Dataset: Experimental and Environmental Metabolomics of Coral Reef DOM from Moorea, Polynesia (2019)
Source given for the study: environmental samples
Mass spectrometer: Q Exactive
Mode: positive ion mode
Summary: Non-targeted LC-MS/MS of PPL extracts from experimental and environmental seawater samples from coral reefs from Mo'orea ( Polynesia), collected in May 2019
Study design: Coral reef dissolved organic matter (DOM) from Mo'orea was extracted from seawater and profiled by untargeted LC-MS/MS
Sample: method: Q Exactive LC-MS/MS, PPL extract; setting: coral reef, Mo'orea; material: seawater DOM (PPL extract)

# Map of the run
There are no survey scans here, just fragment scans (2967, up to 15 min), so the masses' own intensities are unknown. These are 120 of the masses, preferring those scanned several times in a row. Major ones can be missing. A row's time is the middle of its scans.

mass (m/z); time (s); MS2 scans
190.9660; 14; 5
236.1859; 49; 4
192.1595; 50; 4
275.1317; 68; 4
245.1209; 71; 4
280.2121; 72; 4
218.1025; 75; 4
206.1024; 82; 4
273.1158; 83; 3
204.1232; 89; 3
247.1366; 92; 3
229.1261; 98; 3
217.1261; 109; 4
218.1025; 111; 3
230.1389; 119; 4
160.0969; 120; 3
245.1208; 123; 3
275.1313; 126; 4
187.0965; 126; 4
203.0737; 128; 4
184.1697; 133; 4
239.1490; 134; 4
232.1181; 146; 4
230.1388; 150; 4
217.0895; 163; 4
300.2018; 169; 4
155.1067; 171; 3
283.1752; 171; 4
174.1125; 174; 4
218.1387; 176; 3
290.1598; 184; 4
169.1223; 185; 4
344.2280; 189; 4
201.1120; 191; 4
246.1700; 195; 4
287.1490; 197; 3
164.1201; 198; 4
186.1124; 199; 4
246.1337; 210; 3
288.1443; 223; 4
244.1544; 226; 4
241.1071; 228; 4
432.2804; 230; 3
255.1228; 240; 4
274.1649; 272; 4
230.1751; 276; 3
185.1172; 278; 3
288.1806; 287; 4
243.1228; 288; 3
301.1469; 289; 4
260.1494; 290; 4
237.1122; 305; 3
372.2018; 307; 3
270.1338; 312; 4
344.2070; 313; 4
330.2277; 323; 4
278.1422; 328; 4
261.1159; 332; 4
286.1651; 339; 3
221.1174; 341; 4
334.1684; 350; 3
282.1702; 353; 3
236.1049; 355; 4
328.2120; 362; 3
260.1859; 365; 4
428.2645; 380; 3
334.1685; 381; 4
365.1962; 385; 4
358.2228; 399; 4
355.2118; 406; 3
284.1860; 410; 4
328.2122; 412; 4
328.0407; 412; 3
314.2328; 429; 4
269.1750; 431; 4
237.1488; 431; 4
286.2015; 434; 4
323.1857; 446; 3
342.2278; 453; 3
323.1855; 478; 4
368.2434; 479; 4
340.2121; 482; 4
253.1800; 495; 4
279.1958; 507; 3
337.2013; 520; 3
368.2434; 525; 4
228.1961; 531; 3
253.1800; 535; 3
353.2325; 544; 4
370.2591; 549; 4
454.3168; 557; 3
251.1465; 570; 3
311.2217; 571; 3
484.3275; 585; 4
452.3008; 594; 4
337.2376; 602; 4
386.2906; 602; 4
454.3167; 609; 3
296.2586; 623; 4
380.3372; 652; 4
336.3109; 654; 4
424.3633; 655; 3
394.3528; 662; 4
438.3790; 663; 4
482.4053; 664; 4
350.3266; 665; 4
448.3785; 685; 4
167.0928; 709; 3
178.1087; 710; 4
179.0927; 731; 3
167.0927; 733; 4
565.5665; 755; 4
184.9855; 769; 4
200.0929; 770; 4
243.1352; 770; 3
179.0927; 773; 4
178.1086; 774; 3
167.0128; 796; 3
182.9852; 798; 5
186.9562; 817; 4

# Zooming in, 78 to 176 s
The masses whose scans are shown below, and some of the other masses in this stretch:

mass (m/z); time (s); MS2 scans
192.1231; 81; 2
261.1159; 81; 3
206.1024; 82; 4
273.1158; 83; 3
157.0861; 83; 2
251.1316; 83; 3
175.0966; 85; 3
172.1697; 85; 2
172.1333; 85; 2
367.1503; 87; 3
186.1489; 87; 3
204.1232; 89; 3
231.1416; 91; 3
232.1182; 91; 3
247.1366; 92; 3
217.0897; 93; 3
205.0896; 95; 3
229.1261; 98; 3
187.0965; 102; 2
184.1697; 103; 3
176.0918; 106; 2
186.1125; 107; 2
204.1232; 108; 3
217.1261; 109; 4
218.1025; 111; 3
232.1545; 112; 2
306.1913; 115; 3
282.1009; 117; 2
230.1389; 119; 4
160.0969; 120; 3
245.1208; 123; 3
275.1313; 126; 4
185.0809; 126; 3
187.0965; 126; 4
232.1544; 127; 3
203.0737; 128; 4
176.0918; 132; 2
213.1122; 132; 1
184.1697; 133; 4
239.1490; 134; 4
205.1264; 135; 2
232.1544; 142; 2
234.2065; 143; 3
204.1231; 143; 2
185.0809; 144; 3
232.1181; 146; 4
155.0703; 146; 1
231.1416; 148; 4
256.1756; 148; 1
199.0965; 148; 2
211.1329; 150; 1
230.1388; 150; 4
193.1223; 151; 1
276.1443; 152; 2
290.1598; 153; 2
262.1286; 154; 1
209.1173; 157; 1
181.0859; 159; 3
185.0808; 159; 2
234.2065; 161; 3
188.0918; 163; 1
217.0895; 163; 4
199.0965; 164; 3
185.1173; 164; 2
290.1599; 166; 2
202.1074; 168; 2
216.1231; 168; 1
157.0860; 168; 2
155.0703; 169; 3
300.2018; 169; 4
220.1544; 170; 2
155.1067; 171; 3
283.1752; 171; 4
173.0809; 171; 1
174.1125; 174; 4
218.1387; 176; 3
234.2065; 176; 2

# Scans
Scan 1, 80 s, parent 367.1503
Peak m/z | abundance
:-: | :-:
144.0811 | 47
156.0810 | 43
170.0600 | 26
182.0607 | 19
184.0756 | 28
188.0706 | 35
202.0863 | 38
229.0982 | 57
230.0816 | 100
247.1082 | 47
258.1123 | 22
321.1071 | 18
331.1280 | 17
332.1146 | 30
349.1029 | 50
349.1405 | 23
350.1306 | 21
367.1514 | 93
[M+H]+ of C17H22N2O7; best candidate, uncertain: Tryptophan 2-C-mannoside, NC(Cc1c(C2OC(CO)C(O)C(O)C2O)[nH]c2ccccc12)C(=O)O.
Annotated peaks:
144.0811: C10H10N+
156.0810: C11H10N+
170.0600: C11H8NO+
182.0607: C12H8NO+
184.0756: C12H10NO+
188.0706: C11H10NO2+
202.0863: C12H12NO2+
229.0982: C13H13N2O2+
230.0816: C13H12NO3+
247.1082: C13H15N2O3+
258.1123: C15H16NO3+
349.1405: C17H21N2O6+
367.1514: precursor
Structure candidates for C17H22N2O7 [M+H]+, most likely first:
Tryptophan 2-C-mannoside, NC(Cc1c(C2OC(CO)C(O)C(O)C2O)[nH]c2ccccc12)C(=O)O, p=58%
O=C(O)C1Cc2c([nH]c3ccccc23)C(C(O)C(O)C(O)C(O)CO)N1, p=10%
1-beta-D-Glucopyranosyl-L-tryptophan, NC(Cc1cn(C2OC(CO)C(O)C(O)C2O)c2ccccc12)C(=O)O, p=6%
not listed, p=26%

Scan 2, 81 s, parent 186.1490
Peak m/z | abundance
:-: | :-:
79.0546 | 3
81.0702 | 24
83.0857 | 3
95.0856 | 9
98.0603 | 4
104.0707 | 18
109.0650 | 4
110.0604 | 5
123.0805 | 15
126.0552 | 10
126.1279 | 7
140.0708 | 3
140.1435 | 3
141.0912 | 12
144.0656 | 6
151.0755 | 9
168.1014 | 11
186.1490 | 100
Likely formula C10H19NO2 ([M+H]+, ion C10H20NO2+).
Annotated peaks:
79.0546: C6H7+
81.0702: C6H9+
83.0857: C6H11+
95.0856: C7H11+
98.0603: C5H8NO+
104.0707: C4H10NO2+
109.0650: C7H9O+
126.1279: C8H16N+
140.1435: C9H18N+
141.0912: C8H13O2+
186.1490: precursor

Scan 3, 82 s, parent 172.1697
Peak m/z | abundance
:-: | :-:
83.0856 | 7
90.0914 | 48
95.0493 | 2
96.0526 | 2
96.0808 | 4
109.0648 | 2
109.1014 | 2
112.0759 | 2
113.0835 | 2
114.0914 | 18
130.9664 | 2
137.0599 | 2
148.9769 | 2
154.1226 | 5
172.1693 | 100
Likely formula C10H21NO ([M+H]+, ion C10H22NO+).
Annotated peaks:
83.0856: C6H11+
90.0914: C4H12NO+
109.1014: C8H13+
114.0914: C6H12NO+
172.1693: precursor

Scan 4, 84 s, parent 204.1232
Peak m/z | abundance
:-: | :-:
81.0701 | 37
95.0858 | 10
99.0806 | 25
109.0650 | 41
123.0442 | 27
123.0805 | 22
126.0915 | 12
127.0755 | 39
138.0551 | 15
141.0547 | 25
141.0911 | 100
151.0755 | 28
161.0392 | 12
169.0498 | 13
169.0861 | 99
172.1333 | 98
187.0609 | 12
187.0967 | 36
The ion is C9H18NO4+.
Annotated peaks:
81.0701: C6H9+
95.0858: C7H11+
99.0806: C6H11O+
109.0650: C7H9O+
123.0442: C7H7O2+
127.0755: C7H11O2+
141.0547: C7H9O3+
141.0911: C8H13O2+
151.0755: C9H11O2+
169.0861: C9H13O3+
187.0967: C9H15O4+

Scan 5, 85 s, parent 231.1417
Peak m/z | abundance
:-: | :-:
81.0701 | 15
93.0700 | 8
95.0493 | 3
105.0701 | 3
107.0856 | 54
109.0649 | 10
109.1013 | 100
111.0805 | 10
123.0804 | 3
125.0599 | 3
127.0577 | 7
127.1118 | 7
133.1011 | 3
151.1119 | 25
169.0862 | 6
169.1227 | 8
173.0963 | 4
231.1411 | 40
Tentative composition C12H23O2S+. This spectrum alone may not be enough to confirm it.
Annotated peaks:
81.0701: C6H9+
93.0700: C7H9+
107.0856: C8H11+
109.0649: C7H9O+
109.1013: C8H13+
111.0805: C7H11O+
127.0577: C7H11S+
127.1118: C8H15O+
151.1119: C10H15O+
169.1227: C10H17O2+
231.1411: precursor

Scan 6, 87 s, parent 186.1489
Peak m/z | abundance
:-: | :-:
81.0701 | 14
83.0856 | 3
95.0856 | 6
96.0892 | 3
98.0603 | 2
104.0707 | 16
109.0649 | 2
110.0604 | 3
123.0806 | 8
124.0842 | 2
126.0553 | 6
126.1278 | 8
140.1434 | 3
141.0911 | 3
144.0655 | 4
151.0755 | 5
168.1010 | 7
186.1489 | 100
Likely formula C10H19NO2 ([M+H]+, ion C10H20NO2+).
Annotated peaks:
81.0701: C6H9+
83.0856: C6H11+
95.0856: C7H11+
98.0603: C5H8NO+
104.0707: C4H10NO2+
109.0649: C7H9O+
126.1278: C8H16N+
140.1434: C9H18N+
141.0911: C8H13O2+
186.1489: precursor

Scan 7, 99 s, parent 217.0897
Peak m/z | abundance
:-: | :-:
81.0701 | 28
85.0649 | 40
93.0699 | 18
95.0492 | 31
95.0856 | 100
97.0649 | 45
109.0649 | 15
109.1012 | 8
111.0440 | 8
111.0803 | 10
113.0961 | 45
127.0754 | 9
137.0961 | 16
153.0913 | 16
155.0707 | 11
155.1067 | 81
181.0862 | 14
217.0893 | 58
Candidate ion formulas, none certain: C10H17O3S+, score 0.83. Assuming C10H17O3S+: peaks explained: 181.0862 C10H13O3+, 155.1067 C9H15O2+, 155.0707 C8H11O3+, 153.0913 C9H13O2+, 137.0961 C9H13O+, 127.0754 C7H11O2+, 113.0961 C7H13O+, 111.0803 C7H11O+, 111.0440 C6H7O2+, 109.1012 C8H13+, 109.0649 C7H9O+, 97.0649 C6H9O+, 95.0856 C7H11+, 95.0492 C6H7O+, 93.0699 C7H9+, 85.0649 C5H9O+, 81.0701 C6H9+. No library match.

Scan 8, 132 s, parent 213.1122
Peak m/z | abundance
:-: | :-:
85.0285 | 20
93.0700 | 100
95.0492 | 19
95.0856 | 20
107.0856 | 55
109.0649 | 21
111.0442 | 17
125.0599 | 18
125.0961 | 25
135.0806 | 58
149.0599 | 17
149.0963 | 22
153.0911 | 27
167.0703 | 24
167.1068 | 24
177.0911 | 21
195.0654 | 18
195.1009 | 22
The ion is C11H17O4+. This scan alone may not settle the call.
Annotated peaks:
85.0285: C4H5O2+
93.0700: C7H9+
95.0492: C6H7O+
95.0856: C7H11+
107.0856: C8H11+
109.0649: C7H9O+
111.0442: C6H7O2+
125.0599: C7H9O2+
125.0961: C8H13O+
149.0599: C9H9O2+
153.0911: C9H13O2+
167.0703: C9H11O3+
167.1068: C10H15O2+
177.0911: C11H13O2+
195.1009: C11H15O3+

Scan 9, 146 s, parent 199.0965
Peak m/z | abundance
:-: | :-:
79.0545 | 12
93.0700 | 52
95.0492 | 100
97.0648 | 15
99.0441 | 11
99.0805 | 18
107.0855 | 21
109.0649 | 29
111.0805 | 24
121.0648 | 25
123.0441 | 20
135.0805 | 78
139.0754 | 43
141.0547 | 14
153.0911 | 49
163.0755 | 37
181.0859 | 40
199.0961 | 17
The ion is C10H15O4+.
Annotated peaks:
79.0545: C6H7+
93.0700: C7H9+
95.0492: C6H7O+
97.0648: C6H9O+
99.0441: C5H7O2+
99.0805: C6H11O+
107.0855: C8H11+
109.0649: C7H9O+
111.0805: C7H11O+
121.0648: C8H9O+
123.0441: C7H7O2+
139.0754: C8H11O2+
141.0547: C7H9O3+
153.0911: C9H13O2+
163.0755: C10H11O2+
181.0859: C10H13O3+
199.0961: precursor

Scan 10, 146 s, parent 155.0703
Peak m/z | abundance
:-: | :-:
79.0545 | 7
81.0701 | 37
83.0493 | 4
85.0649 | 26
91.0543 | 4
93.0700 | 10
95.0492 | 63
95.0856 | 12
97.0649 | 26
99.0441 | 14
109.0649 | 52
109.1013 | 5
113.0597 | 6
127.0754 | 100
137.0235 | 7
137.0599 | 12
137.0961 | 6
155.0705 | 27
The ion is C8H11O3+.
Annotated peaks:
79.0545: C6H7+
81.0701: C6H9+
83.0493: C5H7O+
85.0649: C5H9O+
93.0700: C7H9+
95.0492: C6H7O+
97.0649: C6H9O+
99.0441: C5H7O2+
109.0649: C7H9O+
113.0597: C6H9O2+
127.0754: C7H11O2+
137.0599: C8H9O2+
155.0705: precursor

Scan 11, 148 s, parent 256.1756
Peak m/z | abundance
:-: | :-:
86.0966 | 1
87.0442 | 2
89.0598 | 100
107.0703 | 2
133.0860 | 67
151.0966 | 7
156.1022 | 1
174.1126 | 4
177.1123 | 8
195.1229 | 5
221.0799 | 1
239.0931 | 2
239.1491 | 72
C10H22O6, seen as [M+NH4]+; assigned to pentaethylene glycol, OCCOCCOCCOCCOCCO. Likely class: Organooxygen compounds.
Annotated peaks:
89.0598: C4H9O2+ (*CCOCCO)
151.0966: C6H15O4+ (*OCCOCCOCCO)
177.1123: C8H17O4+ (*CCOCCOCCOCCO)
195.1229: C8H19O5+ (*OCCOCCOCCOCCO)
239.1491: C10H23O6+
Structure candidates for C10H22O6 [M+NH4]+, most likely first:
pentaethylene glycol, OCCOCCOCCOCCOCCO, p=91%
not listed, p=9%

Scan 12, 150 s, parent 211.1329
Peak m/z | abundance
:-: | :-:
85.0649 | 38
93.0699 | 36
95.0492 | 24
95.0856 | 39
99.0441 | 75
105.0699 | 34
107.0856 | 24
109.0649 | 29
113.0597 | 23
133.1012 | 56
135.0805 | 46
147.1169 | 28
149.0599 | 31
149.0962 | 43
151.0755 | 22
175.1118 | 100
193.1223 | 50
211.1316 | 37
The ion is C12H19O3+.
Annotated peaks:
85.0649: C5H9O+
93.0699: C7H9+
95.0492: C6H7O+
95.0856: C7H11+
99.0441: C5H7O2+
105.0699: C8H9+
107.0856: C8H11+
109.0649: C7H9O+
113.0597: C6H9O2+
147.1169: C11H15+
149.0599: C9H9O2+
151.0755: C9H11O2+
175.1118: C12H15O+
193.1223: C12H17O2+
211.1316: precursor

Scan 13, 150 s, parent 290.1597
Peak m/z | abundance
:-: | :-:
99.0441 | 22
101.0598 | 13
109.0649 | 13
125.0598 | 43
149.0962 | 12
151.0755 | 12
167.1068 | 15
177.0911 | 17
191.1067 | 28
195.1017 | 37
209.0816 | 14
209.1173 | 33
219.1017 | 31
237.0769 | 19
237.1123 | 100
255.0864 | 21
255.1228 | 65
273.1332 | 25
Likely formula C13H20O6 ([M+NH4]+, ion C13H24NO6+).
Annotated peaks:
99.0441: C5H7O2+
101.0598: C5H9O2+
109.0649: C7H9O+
125.0598: C7H9O2+
151.0755: C9H11O2+
167.1068: C10H15O2+
177.0911: C11H13O2+
191.1067: C12H15O2+
195.1017: C11H15O3+
209.0816: C11H13O4+
209.1173: C12H17O3+
219.1017: C13H15O3+
237.1123: C13H17O4+
255.1228: C13H19O5+
273.1332: C13H21O6+

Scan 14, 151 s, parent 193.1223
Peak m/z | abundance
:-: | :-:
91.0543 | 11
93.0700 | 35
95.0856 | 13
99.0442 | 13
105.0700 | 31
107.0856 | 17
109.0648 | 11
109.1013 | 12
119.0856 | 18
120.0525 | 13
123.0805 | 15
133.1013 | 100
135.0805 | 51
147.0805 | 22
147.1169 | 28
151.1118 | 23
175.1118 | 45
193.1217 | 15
The ion is C12H17O2+.
Annotated peaks:
91.0543: C7H7+
93.0700: C7H9+
95.0856: C7H11+
99.0442: C5H7O2+
105.0700: C8H9+
107.0856: C8H11+
109.0648: C7H9O+
109.1013: C8H13+
119.0856: C9H11+
147.0805: C10H11O+
147.1169: C11H15+
151.1118: C10H15O+
175.1118: C12H15O+
193.1217: precursor

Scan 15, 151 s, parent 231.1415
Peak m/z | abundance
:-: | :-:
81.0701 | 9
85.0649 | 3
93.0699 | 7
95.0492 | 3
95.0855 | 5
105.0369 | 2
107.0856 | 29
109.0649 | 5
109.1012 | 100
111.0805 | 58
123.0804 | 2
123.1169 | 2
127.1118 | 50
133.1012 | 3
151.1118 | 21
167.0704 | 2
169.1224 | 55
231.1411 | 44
The ion is C12H23O2S+.
Annotated peaks:
81.0701: C6H9+
93.0699: C7H9+
95.0855: C7H11+
107.0856: C8H11+
109.0649: C7H9O+
109.1012: C8H13+
111.0805: C7H11O+
127.1118: C8H15O+
151.1118: C10H15O+
169.1224: C10H17O2+
231.1411: precursor

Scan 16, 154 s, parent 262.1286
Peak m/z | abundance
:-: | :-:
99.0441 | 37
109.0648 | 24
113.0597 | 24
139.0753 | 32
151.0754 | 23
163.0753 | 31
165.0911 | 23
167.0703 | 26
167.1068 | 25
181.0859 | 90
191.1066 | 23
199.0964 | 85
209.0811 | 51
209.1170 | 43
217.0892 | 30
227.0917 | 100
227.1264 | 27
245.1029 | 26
The ion is C11H20NO6+.
Annotated peaks:
99.0441: C5H7O2+
109.0648: C7H9O+
113.0597: C6H9O2+
139.0753: C8H11O2+
151.0754: C9H11O2+
163.0753: C10H11O2+
165.0911: C10H13O2+
167.0703: C9H11O3+
167.1068: C10H15O2+
181.0859: C10H13O3+
199.0964: C10H15O4+
209.0811: C11H13O4+
227.0917: C11H15O5+
245.1029: C11H17O6+

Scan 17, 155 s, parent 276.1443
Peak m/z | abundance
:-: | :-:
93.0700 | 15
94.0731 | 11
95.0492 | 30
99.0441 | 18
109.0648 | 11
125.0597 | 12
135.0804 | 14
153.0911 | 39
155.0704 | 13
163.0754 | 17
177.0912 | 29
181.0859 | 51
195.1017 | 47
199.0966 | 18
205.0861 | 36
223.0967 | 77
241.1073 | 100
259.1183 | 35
The ion is C12H22NO6+.
Annotated peaks:
93.0700: C7H9+
95.0492: C6H7O+
99.0441: C5H7O2+
109.0648: C7H9O+
125.0597: C7H9O2+
153.0911: C9H13O2+
155.0704: C8H11O3+
163.0754: C10H11O2+
177.0912: C11H13O2+
181.0859: C10H13O3+
195.1017: C11H15O3+
199.0966: C10H15O4+
205.0861: C12H13O3+
223.0967: C12H15O4+
241.1073: C12H17O5+
259.1183: C12H19O6+

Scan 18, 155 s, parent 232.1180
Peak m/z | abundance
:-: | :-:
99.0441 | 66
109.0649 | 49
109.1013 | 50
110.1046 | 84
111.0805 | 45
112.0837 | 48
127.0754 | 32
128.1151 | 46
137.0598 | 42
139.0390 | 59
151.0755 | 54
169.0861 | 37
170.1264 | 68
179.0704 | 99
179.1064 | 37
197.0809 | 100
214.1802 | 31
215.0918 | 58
Likely formula C10H14O5 ([M+NH4]+, ion C10H18NO5+).
Annotated peaks:
99.0441: C5H7O2+
109.0649: C7H9O+
109.1013: C8H13+
111.0805: C7H11O+
127.0754: C7H11O2+
137.0598: C8H9O2+
139.0390: C7H7O3+
151.0755: C9H11O2+
169.0861: C9H13O3+
179.0704: C10H11O3+
197.0809: C10H13O4+
215.0918: C10H15O5+

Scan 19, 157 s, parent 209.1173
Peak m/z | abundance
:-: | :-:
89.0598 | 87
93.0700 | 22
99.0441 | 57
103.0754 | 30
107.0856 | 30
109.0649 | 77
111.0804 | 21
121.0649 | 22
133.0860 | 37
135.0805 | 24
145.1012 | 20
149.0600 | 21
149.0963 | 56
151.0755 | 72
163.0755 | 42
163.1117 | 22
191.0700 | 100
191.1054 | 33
The ion is C12H17O3+.
Annotated peaks:
93.0700: C7H9+
99.0441: C5H7O2+
103.0754: C5H11O2+
107.0856: C8H11+
109.0649: C7H9O+
111.0804: C7H11O+
121.0649: C8H9O+
149.0600: C9H9O2+
151.0755: C9H11O2+
163.0755: C10H11O2+
163.1117: C11H15O+

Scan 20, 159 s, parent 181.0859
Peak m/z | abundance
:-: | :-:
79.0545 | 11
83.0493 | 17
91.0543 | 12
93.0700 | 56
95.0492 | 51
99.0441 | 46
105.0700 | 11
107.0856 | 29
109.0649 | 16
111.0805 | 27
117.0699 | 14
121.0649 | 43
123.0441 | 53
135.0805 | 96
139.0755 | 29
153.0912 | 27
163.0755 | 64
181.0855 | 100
The ion is C10H13O3+.
Annotated peaks:
79.0545: C6H7+
83.0493: C5H7O+
91.0543: C7H7+
93.0700: C7H9+
95.0492: C6H7O+
99.0441: C5H7O2+
105.0700: C8H9+
107.0856: C8H11+
109.0649: C7H9O+
111.0805: C7H11O+
117.0699: C9H9+
121.0649: C8H9O+
123.0441: C7H7O2+
139.0755: C8H11O2+
153.0912: C9H13O2+
163.0755: C10H11O2+
181.0855: precursor

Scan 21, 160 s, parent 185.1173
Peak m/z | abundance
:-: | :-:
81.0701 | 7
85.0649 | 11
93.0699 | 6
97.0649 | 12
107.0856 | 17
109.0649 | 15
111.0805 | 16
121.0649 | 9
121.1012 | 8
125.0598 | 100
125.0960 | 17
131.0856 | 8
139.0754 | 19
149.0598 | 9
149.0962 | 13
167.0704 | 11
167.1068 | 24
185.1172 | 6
Likely formula C10H16O3 ([M+H]+, ion C10H17O3+).
Annotated peaks:
81.0701: C6H9+
85.0649: C5H9O+
93.0699: C7H9+
97.0649: C6H9O+
107.0856: C8H11+
109.0649: C7H9O+
111.0805: C7H11O+
121.0649: C8H9O+
125.0598: C7H9O2+
125.0960: C8H13O+
131.0856: C10H11+
139.0754: C8H11O2+
167.1068: C10H15O2+
185.1172: precursor

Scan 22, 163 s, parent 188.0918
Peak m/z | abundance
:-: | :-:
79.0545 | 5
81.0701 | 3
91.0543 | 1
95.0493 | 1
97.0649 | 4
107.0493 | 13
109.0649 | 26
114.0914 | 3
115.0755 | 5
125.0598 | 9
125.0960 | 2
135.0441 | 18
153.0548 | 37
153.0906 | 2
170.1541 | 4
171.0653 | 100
Likely formula C8H10O4 ([M+NH4]+, ion C8H14NO4+).
Annotated peaks:
79.0545: C6H7+
107.0493: C7H7O+
109.0649: C7H9O+
115.0755: C6H11O2+
125.0598: C7H9O2+
135.0441: C8H7O2+
153.0548: C8H9O3+
171.0653: C8H11O4+

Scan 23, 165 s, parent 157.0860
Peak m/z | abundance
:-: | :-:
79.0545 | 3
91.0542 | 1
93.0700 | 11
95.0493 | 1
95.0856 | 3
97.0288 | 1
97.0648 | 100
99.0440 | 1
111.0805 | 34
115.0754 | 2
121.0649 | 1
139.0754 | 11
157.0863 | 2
The ion is C8H13O3+.
Annotated peaks:
93.0700: C7H9+
97.0648: C6H9O+
111.0805: C7H11O+
139.0754: C8H11O2+
157.0863: precursor

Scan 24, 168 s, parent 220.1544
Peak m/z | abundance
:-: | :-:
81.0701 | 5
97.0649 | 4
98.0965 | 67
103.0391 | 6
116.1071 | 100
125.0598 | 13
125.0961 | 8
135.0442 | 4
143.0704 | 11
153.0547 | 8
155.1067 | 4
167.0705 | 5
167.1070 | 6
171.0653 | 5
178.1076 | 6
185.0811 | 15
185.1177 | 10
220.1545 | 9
The ion is C10H22NO4+.
Annotated peaks:
81.0701: C6H9+
97.0649: C6H9O+
103.0391: C4H7O3+
125.0598: C7H9O2+
125.0961: C8H13O+
143.0704: C7H11O3+
167.1070: C10H15O2+
178.1076: C7H16NO4+
185.1177: C10H17O3+
220.1545: precursor

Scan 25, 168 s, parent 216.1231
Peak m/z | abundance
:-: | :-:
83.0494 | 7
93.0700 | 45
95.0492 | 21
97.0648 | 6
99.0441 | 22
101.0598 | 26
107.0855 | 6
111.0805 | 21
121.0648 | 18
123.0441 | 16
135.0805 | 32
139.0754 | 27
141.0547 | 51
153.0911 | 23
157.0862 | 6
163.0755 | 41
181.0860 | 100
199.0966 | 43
Likely formula C10H14O4 ([M+NH4]+, ion C10H18NO4+).
Annotated peaks:
83.0494: C5H7O+
93.0700: C7H9+
95.0492: C6H7O+
97.0648: C6H9O+
99.0441: C5H7O2+
101.0598: C5H9O2+
107.0855: C8H11+
111.0805: C7H11O+
121.0648: C8H9O+
123.0441: C7H7O2+
139.0754: C8H11O2+
141.0547: C7H9O3+
153.0911: C9H13O2+
157.0862: C8H13O3+
163.0755: C10H11O2+
181.0860: C10H13O3+
199.0966: C10H15O4+

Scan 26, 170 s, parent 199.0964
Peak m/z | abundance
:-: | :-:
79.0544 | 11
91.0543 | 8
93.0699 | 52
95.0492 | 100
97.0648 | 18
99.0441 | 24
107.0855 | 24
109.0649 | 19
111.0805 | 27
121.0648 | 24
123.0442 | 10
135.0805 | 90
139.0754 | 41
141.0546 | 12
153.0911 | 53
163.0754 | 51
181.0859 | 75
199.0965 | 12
The ion is C10H15O4+.
Annotated peaks:
79.0544: C6H7+
91.0543: C7H7+
93.0699: C7H9+
95.0492: C6H7O+
97.0648: C6H9O+
99.0441: C5H7O2+
107.0855: C8H11+
109.0649: C7H9O+
111.0805: C7H11O+
121.0648: C8H9O+
123.0442: C7H7O2+
139.0754: C8H11O2+
141.0546: C7H9O3+
153.0911: C9H13O2+
163.0754: C10H11O2+
181.0859: C10H13O3+
199.0965: precursor

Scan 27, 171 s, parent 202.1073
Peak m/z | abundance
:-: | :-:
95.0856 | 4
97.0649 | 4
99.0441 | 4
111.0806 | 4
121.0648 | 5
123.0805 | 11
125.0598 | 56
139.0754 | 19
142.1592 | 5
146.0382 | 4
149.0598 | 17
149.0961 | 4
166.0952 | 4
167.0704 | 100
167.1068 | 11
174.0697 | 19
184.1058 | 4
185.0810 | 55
The ion is C9H16NO4+.
Annotated peaks:
95.0856: C7H11+
97.0649: C6H9O+
121.0648: C8H9O+
125.0598: C7H9O2+
139.0754: C8H11O2+
149.0598: C9H9O2+
167.0704: C9H11O3+
185.0810: C9H13O4+

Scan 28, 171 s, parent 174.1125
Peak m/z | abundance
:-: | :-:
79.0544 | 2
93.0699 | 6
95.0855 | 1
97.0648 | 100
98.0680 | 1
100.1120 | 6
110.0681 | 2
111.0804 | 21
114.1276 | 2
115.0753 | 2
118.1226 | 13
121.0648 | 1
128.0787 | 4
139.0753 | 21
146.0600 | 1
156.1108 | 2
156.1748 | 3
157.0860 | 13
Likely formula C8H12O3 ([M+NH4]+, ion C8H16NO3+).
Annotated peaks:
93.0699: C7H9+
97.0648: C6H9O+
111.0804: C7H11O+
139.0753: C8H11O2+
157.0860: C8H13O3+

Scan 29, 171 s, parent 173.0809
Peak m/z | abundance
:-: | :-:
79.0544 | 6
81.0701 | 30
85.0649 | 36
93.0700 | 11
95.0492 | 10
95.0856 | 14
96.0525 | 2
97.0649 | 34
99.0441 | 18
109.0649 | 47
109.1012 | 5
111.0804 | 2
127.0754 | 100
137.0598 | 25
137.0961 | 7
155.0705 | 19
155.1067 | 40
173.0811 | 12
The ion is C8H13O4+.
Annotated peaks:
79.0544: C6H7+
81.0701: C6H9+
85.0649: C5H9O+
93.0700: C7H9+
95.0492: C6H7O+
95.0856: C7H11+
97.0649: C6H9O+
99.0441: C5H7O2+
109.0649: C7H9O+
127.0754: C7H11O2+
137.0598: C8H9O2+
155.0705: C8H11O3+
173.0811: precursor

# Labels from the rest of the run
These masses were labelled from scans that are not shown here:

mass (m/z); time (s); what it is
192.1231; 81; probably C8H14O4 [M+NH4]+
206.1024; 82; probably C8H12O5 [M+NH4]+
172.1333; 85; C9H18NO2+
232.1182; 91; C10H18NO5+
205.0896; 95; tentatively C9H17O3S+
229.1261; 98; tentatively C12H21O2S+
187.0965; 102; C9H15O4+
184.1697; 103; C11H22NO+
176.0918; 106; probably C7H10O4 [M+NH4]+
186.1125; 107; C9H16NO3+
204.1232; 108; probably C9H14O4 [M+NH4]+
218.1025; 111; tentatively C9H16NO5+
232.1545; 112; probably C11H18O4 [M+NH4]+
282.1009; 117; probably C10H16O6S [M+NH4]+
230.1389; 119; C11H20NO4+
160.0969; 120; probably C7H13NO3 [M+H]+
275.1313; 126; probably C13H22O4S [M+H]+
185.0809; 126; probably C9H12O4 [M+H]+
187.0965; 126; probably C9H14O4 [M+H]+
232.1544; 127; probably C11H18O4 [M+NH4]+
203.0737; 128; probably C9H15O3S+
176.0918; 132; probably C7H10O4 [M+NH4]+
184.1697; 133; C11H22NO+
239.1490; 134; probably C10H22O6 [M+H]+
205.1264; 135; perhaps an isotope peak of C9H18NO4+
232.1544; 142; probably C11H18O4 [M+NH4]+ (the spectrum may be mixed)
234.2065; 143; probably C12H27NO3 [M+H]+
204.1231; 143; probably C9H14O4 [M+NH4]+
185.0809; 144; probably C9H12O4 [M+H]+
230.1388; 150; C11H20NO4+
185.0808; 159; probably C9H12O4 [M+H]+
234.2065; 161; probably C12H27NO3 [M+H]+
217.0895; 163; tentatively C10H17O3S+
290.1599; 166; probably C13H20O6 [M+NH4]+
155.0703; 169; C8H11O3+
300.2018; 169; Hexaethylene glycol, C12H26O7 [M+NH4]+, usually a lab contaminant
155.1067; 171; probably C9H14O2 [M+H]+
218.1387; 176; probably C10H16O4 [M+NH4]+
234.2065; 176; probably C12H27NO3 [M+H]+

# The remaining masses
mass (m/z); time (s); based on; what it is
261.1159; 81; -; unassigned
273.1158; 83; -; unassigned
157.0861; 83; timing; probably [M+H-H2O]+ of the molecule that gives 192.1231 (C8H14O4)
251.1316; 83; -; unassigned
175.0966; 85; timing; probably [M+H]+ of the molecule that gives 192.1231 (C8H14O4)
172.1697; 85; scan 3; probably C10H21NO [M+H]+
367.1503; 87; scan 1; tentatively Tryptophan 2-C-mannoside, C17H22N2O7 [M+H]+
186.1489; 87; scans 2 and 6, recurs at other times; probably C10H19NO2 [M+H]+ (perhaps background, or a peak's tail)
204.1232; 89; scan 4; C9H18NO4+
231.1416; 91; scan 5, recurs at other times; tentatively C12H23O2S+ (perhaps background, or a peak's tail)
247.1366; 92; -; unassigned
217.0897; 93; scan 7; unassigned
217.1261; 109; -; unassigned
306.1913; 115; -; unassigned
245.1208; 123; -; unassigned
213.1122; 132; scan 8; probably C11H17O4+
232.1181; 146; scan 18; probably C10H14O5 [M+NH4]+
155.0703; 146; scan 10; C8H11O3+
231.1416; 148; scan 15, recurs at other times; C12H23O2S+ (perhaps background, or a peak's tail)
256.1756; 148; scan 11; pentaethylene glycol, C10H22O6 [M+NH4]+, usually a lab contaminant
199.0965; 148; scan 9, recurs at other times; C10H15O4+ (perhaps background, or a peak's tail)
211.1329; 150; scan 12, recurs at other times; C12H19O3+ (perhaps background, or a peak's tail)
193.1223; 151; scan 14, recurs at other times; C12H17O2+ (perhaps background, or a peak's tail)
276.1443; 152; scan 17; C12H22NO6+
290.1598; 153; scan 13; probably C13H20O6 [M+NH4]+
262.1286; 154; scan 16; C11H20NO6+
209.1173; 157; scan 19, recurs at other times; C12H17O3+ (perhaps background, or a peak's tail)
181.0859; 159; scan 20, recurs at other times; C10H13O3+ (perhaps background, or a peak's tail)
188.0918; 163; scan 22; probably C8H10O4 [M+NH4]+
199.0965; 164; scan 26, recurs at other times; C10H15O4+ (perhaps background, or a peak's tail)
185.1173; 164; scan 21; probably C10H16O3 [M+H]+
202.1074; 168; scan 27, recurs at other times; C9H16NO4+ (perhaps background, or a peak's tail)
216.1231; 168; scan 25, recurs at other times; probably C10H14O4 [M+NH4]+ (perhaps background, or a peak's tail)
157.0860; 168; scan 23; C8H13O3+
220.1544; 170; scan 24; C10H22NO4+
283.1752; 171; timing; probably [M+H]+ of the molecule that gives 300.2018 (Hexaethylene glycol), usually a lab contaminant
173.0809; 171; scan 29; C8H13O4+
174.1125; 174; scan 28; probably C8H12O3 [M+NH4]+

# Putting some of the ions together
- At 81 s, 3 masses probably come from one molecule, C8H14O4: 192.1231 [M+NH4]+, 175.0966 [M+H]+ and 157.0861 [M+H-H2O]+.
- At 169 s, 2 masses probably come from one molecule, Hexaethylene glycol (C12H26O7), usually a lab contaminant: 300.2018 [M+NH4]+ and 283.1752 [M+H]+.